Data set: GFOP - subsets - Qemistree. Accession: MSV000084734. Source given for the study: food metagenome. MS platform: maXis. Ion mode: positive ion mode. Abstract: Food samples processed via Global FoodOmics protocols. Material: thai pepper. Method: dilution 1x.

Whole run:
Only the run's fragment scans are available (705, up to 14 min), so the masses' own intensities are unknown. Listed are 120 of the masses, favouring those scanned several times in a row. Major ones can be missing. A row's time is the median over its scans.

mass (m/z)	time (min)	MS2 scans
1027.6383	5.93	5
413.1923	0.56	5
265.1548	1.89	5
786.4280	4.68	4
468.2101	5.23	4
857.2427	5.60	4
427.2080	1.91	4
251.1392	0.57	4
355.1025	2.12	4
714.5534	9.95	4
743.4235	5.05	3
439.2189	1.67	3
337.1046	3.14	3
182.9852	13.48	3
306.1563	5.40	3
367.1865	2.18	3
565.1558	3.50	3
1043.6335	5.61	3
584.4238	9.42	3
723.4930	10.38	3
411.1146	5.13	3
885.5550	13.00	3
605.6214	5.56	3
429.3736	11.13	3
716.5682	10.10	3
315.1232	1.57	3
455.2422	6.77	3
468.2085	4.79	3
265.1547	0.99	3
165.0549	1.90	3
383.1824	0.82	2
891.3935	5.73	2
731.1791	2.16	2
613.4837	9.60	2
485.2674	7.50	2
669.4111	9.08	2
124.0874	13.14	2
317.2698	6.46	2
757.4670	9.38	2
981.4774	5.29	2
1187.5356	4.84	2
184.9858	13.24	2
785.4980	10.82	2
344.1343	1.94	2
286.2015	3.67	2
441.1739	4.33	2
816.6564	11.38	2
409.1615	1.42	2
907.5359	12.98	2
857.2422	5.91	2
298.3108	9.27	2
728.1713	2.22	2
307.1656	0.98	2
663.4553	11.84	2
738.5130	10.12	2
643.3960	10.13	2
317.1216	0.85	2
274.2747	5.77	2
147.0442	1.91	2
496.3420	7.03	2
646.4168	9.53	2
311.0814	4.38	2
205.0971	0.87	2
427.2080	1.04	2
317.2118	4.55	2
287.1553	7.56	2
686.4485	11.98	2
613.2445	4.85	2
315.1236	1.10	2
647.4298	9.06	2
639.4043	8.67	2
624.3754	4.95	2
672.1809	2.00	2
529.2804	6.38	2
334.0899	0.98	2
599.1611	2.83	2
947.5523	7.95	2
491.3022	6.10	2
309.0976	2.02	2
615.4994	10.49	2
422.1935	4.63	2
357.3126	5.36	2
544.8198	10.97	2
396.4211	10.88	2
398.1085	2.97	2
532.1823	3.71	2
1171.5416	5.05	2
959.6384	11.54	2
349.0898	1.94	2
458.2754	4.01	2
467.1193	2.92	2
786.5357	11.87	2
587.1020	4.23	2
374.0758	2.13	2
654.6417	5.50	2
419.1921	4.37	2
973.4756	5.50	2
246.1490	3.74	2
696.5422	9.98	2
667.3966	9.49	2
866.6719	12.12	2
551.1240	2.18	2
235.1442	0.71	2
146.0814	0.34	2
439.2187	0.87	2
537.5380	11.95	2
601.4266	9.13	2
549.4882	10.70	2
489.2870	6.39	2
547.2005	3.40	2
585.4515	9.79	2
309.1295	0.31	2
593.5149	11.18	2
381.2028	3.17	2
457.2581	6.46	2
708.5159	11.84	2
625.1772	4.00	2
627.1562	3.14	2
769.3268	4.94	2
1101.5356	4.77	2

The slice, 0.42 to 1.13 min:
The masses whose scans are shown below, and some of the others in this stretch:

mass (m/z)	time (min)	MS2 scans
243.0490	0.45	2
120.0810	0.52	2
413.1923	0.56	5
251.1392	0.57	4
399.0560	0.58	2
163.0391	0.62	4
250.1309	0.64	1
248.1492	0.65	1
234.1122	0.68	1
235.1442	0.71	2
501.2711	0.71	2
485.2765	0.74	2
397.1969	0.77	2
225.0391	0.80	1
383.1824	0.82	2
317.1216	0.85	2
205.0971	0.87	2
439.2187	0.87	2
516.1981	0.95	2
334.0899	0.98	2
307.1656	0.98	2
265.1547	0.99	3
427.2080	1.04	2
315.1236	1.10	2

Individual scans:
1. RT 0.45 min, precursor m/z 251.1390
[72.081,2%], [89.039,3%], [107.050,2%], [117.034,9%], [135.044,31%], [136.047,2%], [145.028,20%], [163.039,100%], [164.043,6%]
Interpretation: [M+H]+ of C13H18N2O3, probably Caffeoyl putrescin, NCCCCNC(=O)C=Cc1ccc(O)c(O)c1. (p = 0.88). Likely class: Cinnamic acids and derivatives.
Ranked candidates for C13H18N2O3 [M+H]+:
- Caffeoyl putrescin, NCCCCNC(=O)C=Cc1ccc(O)c(O)c1 88%
- other 12%
Peak formulas, by exact mass:
- 117.034: C8H5O+ loss of C5H14N2O2
- 135.044: C8H7O2+ loss of C5H12N2O
- 163.039: C9H7O3+ caffeoyl acylium

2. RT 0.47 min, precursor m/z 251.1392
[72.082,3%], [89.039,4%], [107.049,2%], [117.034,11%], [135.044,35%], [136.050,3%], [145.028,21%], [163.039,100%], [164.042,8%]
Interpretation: [M+H]+ of C13H18N2O3, probably Caffeoyl putrescin, NCCCCNC(=O)C=Cc1ccc(O)c(O)c1. (p = 0.88).
Ranked candidates for C13H18N2O3 [M+H]+:
- Caffeoyl putrescin, NCCCCNC(=O)C=Cc1ccc(O)c(O)c1 88%
- other 12%
Peak formulas, by exact mass:
- 117.034: C8H5O+ loss of C5H14N2O2
- 135.044: C8H7O2+ loss of C5H12N2O
- 163.039: C9H7O3+ caffeoyl acylium

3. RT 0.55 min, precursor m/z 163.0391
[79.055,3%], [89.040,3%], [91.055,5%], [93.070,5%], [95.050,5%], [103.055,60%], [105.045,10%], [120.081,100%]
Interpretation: By mass alone: 105.045 C6H5N2+, 103.055 C8H7+. No formula scored well. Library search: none.

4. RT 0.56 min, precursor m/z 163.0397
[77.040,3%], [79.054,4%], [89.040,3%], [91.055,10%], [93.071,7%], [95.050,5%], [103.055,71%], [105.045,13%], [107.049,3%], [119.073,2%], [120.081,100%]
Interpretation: By mass alone: 105.045 C6H5N2+, 103.055 C8H7+, 91.055 C7H7+. No formula scored well. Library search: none.

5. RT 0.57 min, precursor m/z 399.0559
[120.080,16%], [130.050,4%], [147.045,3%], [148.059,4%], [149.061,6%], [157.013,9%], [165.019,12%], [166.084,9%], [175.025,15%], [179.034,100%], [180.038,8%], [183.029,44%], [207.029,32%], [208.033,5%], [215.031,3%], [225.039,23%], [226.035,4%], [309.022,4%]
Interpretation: By mass alone: 120.080 C8H10N+. Formula candidates: C10H16N4O11P+ 0.15. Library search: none.

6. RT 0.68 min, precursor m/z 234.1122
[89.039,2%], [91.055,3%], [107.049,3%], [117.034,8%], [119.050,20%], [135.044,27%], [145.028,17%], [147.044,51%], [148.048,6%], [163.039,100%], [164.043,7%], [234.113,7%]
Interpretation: Composition C13H16NO3+; not identified further. (p = 1.00). Likely class: Cinnamic acids and derivatives.
Peak formulas, by exact mass:
- 117.034: C8H5O+ loss of C5H11NO2
- 119.050: C8H7O+ loss of C5H9NO2
- 135.044: C8H7O2+ loss of C5H9NO
- 145.028: C9H5O2+ loss of C4H11NO
- 147.044: C9H7O2+ loss of C4H9NO
- 163.039: C9H7O3+ loss of C4H9N
- 234.113: C13H16NO3+ (precursor)

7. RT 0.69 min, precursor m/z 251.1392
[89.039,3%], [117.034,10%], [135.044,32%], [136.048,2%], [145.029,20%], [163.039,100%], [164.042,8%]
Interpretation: Composition C13H19N2O3+; not identified further. (p = 1.00).
Peak formulas, by exact mass:
- 117.034: C8H5O+ loss of C5H14N2O2
- 135.044: C8H7O2+ loss of C5H12N2O
- 163.039: C9H7O3+ loss of C4H12N2

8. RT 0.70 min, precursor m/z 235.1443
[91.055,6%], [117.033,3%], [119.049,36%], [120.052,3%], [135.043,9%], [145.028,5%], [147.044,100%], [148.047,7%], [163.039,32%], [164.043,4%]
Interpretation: Best ion formula, uncertain: C13H19N2O2+. This ion alone may not settle the call. (p = 0.87).
Peak formulas, by exact mass:
- 91.055: C7H7+ loss of C6H12N2O2
- 119.049: C8H7O+ loss of C5H12N2O
- 135.043: C8H7O2+ loss of C5H12N2
- 147.044: C9H7O2+ loss of C4H12N2

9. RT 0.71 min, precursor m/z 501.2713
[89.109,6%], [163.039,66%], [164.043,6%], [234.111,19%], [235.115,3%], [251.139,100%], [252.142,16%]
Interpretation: Composition C26H37N4O6+; not identified further. (p = 1.00). Likely class: Cinnamic acids and derivatives.
Peak formulas, by exact mass:
- 163.039: C9H7O3+
- 234.111: C11H14N4O2+•
- 251.139: C13H19N2O3+

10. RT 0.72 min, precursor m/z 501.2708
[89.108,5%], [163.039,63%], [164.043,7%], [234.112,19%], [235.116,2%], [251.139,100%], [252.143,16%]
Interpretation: Composition C26H37N4O6+; not identified further. (p = 1.00). Likely class: Cinnamic acids and derivatives.
Peak formulas, by exact mass:
- 89.108: C4H13N2+
- 163.039: C9H7O3+
- 234.112: C13H16NO3+
- 251.139: C13H19N2O3+

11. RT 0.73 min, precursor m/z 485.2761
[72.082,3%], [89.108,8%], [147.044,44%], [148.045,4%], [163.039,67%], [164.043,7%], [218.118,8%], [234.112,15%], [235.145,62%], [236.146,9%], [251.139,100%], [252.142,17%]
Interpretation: Ion C26H37N4O5+, likely [M+NH4]+ of C26H33N3O5; structure open. (p = 0.70).
Peak formulas, by exact mass:
- 89.108: C4H13N2+
- 147.044: C9H7O2+
- 163.039: C9H7O3+
- 218.118: C13H16NO2+
- 234.112: C13H16NO3+
- 235.145: C13H19N2O2+
- 251.139: C13H19N2O3+

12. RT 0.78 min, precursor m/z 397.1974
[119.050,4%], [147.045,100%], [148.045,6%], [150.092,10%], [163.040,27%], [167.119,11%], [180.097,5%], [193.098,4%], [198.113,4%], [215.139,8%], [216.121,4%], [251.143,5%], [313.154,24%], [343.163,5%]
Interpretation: Ion C19H29N2O7+, likely [M+H]+ of C19H28N2O7; structure open. (p = 0.94). Likely class: Cinnamic acids and derivatives.
Ranked candidates for C19H28N2O7 [M+H]+:
- O=C(C=Cc1ccc(O)cc1)NCCCCNCC(=O)C(O)C(O)C(O)CO (in silico) 22%
- other 78%
Peak formulas, by exact mass:
- 147.045: C9H7O2+
- 150.092: C9H12NO+
- 163.040: C9H7O3+
- 167.119: C9H15N2O+
- 198.113: C10H16NO3+ loss of C9H13NO4
- 215.139: C10H19N2O3+ loss of C9H10O4
- 251.143: C18H19O+
- 313.154: C18H21N2O3+

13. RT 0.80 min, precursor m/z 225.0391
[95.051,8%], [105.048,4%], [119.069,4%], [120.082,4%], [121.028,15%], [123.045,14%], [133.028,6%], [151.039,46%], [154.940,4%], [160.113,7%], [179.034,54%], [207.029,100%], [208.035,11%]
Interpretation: Ion C10H9O6+, likely [M+H]+ of C10H8O6; structure open. (p = 0.97).
Peak formulas, by exact mass:
- 121.028: C7H5O2+ loss of C3H4O4
- 123.045: C7H7O2+ loss of C3H2O4
- 151.039: C8H7O3+ loss of C2H2O3
- 179.034: C9H7O4+ loss of CH2O2
- 207.029: C10H7O5+ loss of H2O

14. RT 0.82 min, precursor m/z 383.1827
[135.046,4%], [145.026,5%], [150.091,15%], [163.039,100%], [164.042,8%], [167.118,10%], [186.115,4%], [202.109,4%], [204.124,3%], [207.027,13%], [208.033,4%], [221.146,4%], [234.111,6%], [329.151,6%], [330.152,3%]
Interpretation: Best formula C18H26N2O7 as [M+H]+; not identified further.
Peak formulas, by exact mass:
- 150.091: C9H12NO+
- 163.039: C9H7O3+
- 167.118: C9H15N2O+
- 329.151: C18H21N2O4+ loss of 3 H2O

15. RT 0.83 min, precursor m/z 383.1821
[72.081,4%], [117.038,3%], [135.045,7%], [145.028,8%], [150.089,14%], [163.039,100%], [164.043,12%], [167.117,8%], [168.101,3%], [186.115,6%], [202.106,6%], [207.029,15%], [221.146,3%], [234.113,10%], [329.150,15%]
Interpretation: C18H27N2O7+ fits the precursor's mass; [M+H]+ of C18H26N2O7. Structure not assigned.
Peak formulas, by exact mass:
- 135.045: C8H7O2+
- 145.028: C9H5O2+
- 163.039: C9H7O3+
- 167.117: C9H15N2O+
- 207.029: C10H7O5+ loss of C8H20N2O2
- 234.113: C13H16NO3+ loss of C5H11NO4
- 329.150: C18H21N2O4+ loss of 3 H2O

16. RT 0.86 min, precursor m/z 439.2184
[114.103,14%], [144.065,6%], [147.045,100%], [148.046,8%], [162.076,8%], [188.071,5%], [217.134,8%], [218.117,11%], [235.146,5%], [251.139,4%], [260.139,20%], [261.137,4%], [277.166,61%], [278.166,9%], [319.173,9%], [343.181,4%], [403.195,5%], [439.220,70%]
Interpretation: Ion C20H31N4O7+, likely [M+H]+ of C20H30N4O7; structure open. (p = 0.98). Likely class: Cinnamic acids and derivatives.
Ranked candidates for C20H30N4O7 [M+H]+:
- N=C(NCCCCNC(=O)C=Cc1ccc(O)cc1)NC1OC(CO)C(O)C(O)C1O (in silico) 15%
- other 85%
Peak formulas, by exact mass:
- 114.103: C5H12N3+
- 147.045: C9H7O2+
- 162.076: C6H12NO4+
- 188.071: C11H10NO2+
- 217.134: C13H17N2O+
- 218.117: C11H14N4O+•
- 235.146: C13H19N2O2+
- 260.139: C14H18N3O2+ loss of C6H13NO5
- 277.166: C14H21N4O2+ loss of C6H10O5
- 278.166: C18H20N3+
- 439.220: C20H31N4O7+ (precursor)

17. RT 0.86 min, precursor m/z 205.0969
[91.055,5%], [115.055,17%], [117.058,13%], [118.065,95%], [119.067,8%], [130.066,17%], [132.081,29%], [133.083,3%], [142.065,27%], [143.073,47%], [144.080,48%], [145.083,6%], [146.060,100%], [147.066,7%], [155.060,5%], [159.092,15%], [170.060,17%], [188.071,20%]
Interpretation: [M+H]+ of Tryptophan (C11H12N2O2); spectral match. NC(Cc1c[nH]c2ccccc12)C(=O)O. Belongs to Organoheterocyclic compounds / Indoles and derivatives.
Peak formulas, by exact mass:
- 91.055: C7H7+ loss of C4H6N2O2
- 115.055: C9H7+ loss of C2H6N2O2
- 117.058: C8H7N+•
- 118.065: C8H8N+ loss of C3H5NO2
- 130.066: C9H8N+ indolylmethyl (quinolinium)
- 132.081: C9H10N+ loss of C2H3NO2
- 142.065: C10H8N+ loss of CH5NO2
- 143.073: C10H9N+•
- 144.080: C10H10N+ loss of CH3NO2
- 146.060: C9H8NO+ loss of C2H5NO
- 159.092: C10H11N2+ tryptophan immonium
- 170.060: C11H8NO+ loss of H2O + NH3
- 188.071: C11H10NO2+ loss of NH3

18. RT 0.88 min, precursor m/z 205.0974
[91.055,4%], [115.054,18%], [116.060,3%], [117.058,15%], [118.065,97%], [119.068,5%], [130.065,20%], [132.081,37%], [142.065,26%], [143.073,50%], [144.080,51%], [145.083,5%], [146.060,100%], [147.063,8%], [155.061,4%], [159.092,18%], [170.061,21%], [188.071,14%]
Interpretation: Neutral formula C11H12N2O2 ([M+H]+); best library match Tryptophan, SMILES c1cccc2[nH]cc(CC(N)C(=O)O)c12.
Peak formulas, by exact mass:
- 91.055: C7H7+ loss of C4H6N2O2
- 115.054: C9H7+ loss of C2H6N2O2
- 117.058: C8H7N+•
- 118.065: C8H8N+ loss of C3H5NO2
- 130.065: C9H8N+ indolylmethyl (quinolinium)
- 132.081: C9H10N+ loss of C2H3NO2
- 142.065: C10H8N+ loss of CH5NO2
- 143.073: C10H9N+•
- 144.080: C10H10N+ loss of CH3NO2
- 146.060: C9H8NO+ loss of C2H5NO
- 159.092: C10H11N2+ tryptophan immonium
- 170.061: C11H8NO+ loss of H2O + NH3
- 188.071: C11H10NO2+ loss of NH3

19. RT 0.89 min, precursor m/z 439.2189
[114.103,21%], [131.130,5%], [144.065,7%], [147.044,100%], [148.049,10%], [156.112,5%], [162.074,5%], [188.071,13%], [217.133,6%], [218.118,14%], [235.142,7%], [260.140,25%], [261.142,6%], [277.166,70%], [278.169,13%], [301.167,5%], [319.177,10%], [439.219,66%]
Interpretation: Ion C20H31N4O7+, likely [M+H]+ of C20H30N4O7; structure open. (p = 0.98). Likely class: Cinnamic acids and derivatives.
Ranked candidates for C20H30N4O7 [M+H]+:
- N=C(NCCCCNC(=O)C=Cc1ccc(O)cc1)NC1OC(CO)C(O)C(O)C1O (in silico) 15%
- other 85%
Peak formulas, by exact mass:
- 114.103: C5H12N3+
- 131.130: C5H15N4+
- 144.065: C6H10NO3+
- 147.044: C9H7O2+
- 188.071: C11H10NO2+
- 217.133: C13H17N2O+
- 218.118: C13H16NO2+
- 260.140: C14H18N3O2+ loss of C6H13NO5
- 277.166: C14H21N4O2+ loss of C6H10O5
- 301.167: C16H21N4O2+ loss of C4H10O5
- 439.219: C20H31N4O7+ (precursor)

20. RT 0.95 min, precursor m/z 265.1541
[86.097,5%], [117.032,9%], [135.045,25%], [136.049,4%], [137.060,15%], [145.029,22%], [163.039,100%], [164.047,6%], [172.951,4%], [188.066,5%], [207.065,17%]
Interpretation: Ion C14H21N2O3+, likely [M+H]+ of C14H20N2O3; structure open. (p = 0.96). Likely class: Cinnamic acids and derivatives.
Ranked candidates for C14H20N2O3 [M+H]+:
- N-(5-aminopentyl)-3-(3,4-dihydroxyphenyl)prop-2-enamide, NCCCCCNC(=O)C=Cc1ccc(O)c(O)c1 (in silico) 21%
- other 79%
Peak formulas, by exact mass:
- 86.097: C5H12N+ loss of C9H9NO3
- 135.045: C8H7O2+ loss of C6H14N2O
- 137.060: C8H9O2+ loss of C6H12N2O
- 145.029: C9H5O2+
- 163.039: C9H7O3+ loss of C5H14N2

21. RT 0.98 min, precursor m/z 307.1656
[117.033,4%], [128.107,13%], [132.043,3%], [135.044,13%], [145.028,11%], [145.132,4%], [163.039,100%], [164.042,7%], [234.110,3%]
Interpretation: Ion C16H23N2O4+, likely [M+H]+ of C16H22N2O4; structure open. (p = 0.99). Likely class: Cinnamic acids and derivatives.
Ranked candidates for C16H22N2O4 [M+H]+:
- CCC(=O)NCCCCNC(=O)C=Cc1ccc(O)c(O)c1 (in silico) 16%
- CC(=O)NCCCCCNC(=O)C=Cc1ccc(O)c(O)c1 (in silico) 5%
- other 79%
Peak formulas, by exact mass:
- 128.107: C7H14NO+ loss of C9H9NO3
- 135.044: C8H7O2+ loss of C8H16N2O2
- 163.039: C9H7O3+ loss of C7H16N2O

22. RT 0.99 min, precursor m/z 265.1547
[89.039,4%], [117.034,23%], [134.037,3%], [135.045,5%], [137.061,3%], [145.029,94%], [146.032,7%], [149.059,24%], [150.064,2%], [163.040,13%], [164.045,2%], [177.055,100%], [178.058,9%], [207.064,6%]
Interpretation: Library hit: Feruloylputrescine; C14H20N2O3; [M+H]+; COc1cc(C=CC(=O)NCCCCN)ccc1O. Class: Phenylpropanoids and polyketides > Cinnamic acids and derivatives.
Peak formulas, by exact mass:
- 89.039: C7H5+ loss of C7H16N2O3
- 117.034: C8H5O+ loss of C6H16N2O2
- 135.045: C8H7O2+ loss of C6H14N2O
- 145.029: C9H5O2+
- 177.055: C10H9O3+ feruloyl acylium

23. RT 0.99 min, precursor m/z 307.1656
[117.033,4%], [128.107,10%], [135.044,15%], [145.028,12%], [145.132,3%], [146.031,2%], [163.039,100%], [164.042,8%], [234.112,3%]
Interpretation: Level 3: related to the [M+H]+ ion of Caffeoyl putrescin, NCCCCNC(=O)C=Cc1ccc(O)c(O)c1, with +C3H4O (+56.0262 Da). 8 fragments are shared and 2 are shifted. That gives C16H22N2O4 ([M+H]+). Treat the relationship as a lead only.
Peak formulas, by exact mass:
- 117.033: C8H5O+ loss of C8H18N2O3
- 128.107: C7H14NO+ loss of C9H9NO3
- 135.044: C8H7O2+ loss of C8H16N2O2
- 145.028: C9H5O2+ loss of C7H18N2O2
- 163.039: C9H7O3+ loss of C7H16N2O
- 234.112: C13H16NO3+ loss of C3H7NO

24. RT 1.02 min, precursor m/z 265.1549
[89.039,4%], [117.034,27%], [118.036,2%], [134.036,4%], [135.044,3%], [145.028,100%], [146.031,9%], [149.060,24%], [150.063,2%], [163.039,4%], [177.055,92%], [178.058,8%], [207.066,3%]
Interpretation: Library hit: Feruloylputrescine; C14H20N2O3; [M+H]+; COc1cc(C=CC(=O)NCCCCN)ccc1O.
Peak formulas, by exact mass:
- 89.039: C7H5+ loss of C7H16N2O3
- 117.034: C8H5O+ loss of C6H16N2O2
- 135.044: C8H7O2+ loss of C6H14N2O
- 145.028: C9H5O2+
- 149.060: C9H9O2+ loss of C5H12N2O
- 177.055: C10H9O3+ feruloyl acylium

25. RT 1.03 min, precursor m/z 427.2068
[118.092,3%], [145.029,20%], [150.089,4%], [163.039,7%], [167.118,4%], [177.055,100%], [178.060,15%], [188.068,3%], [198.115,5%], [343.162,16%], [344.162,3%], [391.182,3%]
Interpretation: Ion C20H31N2O8+, likely [M+H]+ of C20H30N2O8; structure open. (p = 0.98).
Ranked candidates for C20H30N2O8 [M+H]+:
- COc1cc(C=CC(=O)NCCCCNCC(=O)C(O)C(O)C(O)CO)ccc1O (in silico) 22%
- other 78%
Peak formulas, by exact mass:
- 145.029: C9H5O2+
- 163.039: C9H7O3+
- 177.055: C10H9O3+
- 343.162: C16H25NO7+•

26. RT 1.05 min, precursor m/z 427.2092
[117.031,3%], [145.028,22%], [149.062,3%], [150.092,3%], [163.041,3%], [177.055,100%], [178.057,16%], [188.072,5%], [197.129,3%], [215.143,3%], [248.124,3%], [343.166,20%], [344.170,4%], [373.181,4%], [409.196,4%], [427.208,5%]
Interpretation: Ion C20H31N2O8+, likely [M+H]+ of C20H30N2O8; structure open. (p = 0.95).
Ranked candidates for C20H30N2O8 [M+H]+:
- COc1cc(C=CC(=O)NCCCCNCC(=O)C(O)C(O)C(O)CO)ccc1O (in silico) 21%
- other 79%
Peak formulas, by exact mass:
- 145.028: C9H5O2+
- 177.055: C10H9O3+
- 343.166: C19H23N2O4+
- 427.208: C20H31N2O8+ (precursor)

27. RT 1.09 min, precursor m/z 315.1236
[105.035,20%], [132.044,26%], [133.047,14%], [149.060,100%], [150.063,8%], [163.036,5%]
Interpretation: [M+H]+ of C18H18O5, probably Diethylene glycol dibenzoate, O=C(OCCOCCOC(=O)c1ccccc1)c1ccccc1. A better scan would help confirm this. (p = 0.87).
Ranked candidates for C18H18O5 [M+H]+:
- Diethylene glycol dibenzoate, O=C(OCCOCCOC(=O)c1ccccc1)c1ccccc1 87%
- other 13%
Peak formulas, by exact mass:
- 149.060: C9H9O2+ loss of C9H10O3

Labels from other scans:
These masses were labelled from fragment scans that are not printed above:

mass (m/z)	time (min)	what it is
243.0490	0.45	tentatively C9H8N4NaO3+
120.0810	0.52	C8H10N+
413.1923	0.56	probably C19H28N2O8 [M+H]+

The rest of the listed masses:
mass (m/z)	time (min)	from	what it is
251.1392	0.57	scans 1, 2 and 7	likely Caffeoyl putrescin, C13H18N2O3 [M+H]+
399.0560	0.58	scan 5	not assigned
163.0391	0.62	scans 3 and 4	not assigned
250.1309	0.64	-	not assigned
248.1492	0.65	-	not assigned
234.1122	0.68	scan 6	C13H16NO3+
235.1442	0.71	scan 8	tentatively C13H19N2O2+
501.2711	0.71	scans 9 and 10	C26H37N4O6+
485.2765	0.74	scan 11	probably C26H33N3O5 [M+NH4]+
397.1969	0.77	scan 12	probably C19H28N2O7 [M+H]+
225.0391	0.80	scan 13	probably C10H8O6 [M+H]+
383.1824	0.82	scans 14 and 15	probably C18H26N2O7 [M+H]+
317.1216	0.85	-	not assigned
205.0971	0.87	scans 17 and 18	putatively Tryptophan, C11H12N2O2 [M+H]+
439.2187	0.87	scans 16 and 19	probably C20H30N4O7 [M+H]+
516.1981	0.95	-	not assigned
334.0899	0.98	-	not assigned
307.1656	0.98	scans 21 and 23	probably C16H22N2O4 [M+H]+
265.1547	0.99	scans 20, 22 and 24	putatively Feruloylputrescine, C14H20N2O3 [M+H]+
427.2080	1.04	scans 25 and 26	probably C20H30N2O8 [M+H]+
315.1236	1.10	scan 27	likely Diethylene glycol dibenzoate, C18H18O5 [M+H]+, usually a lab contaminant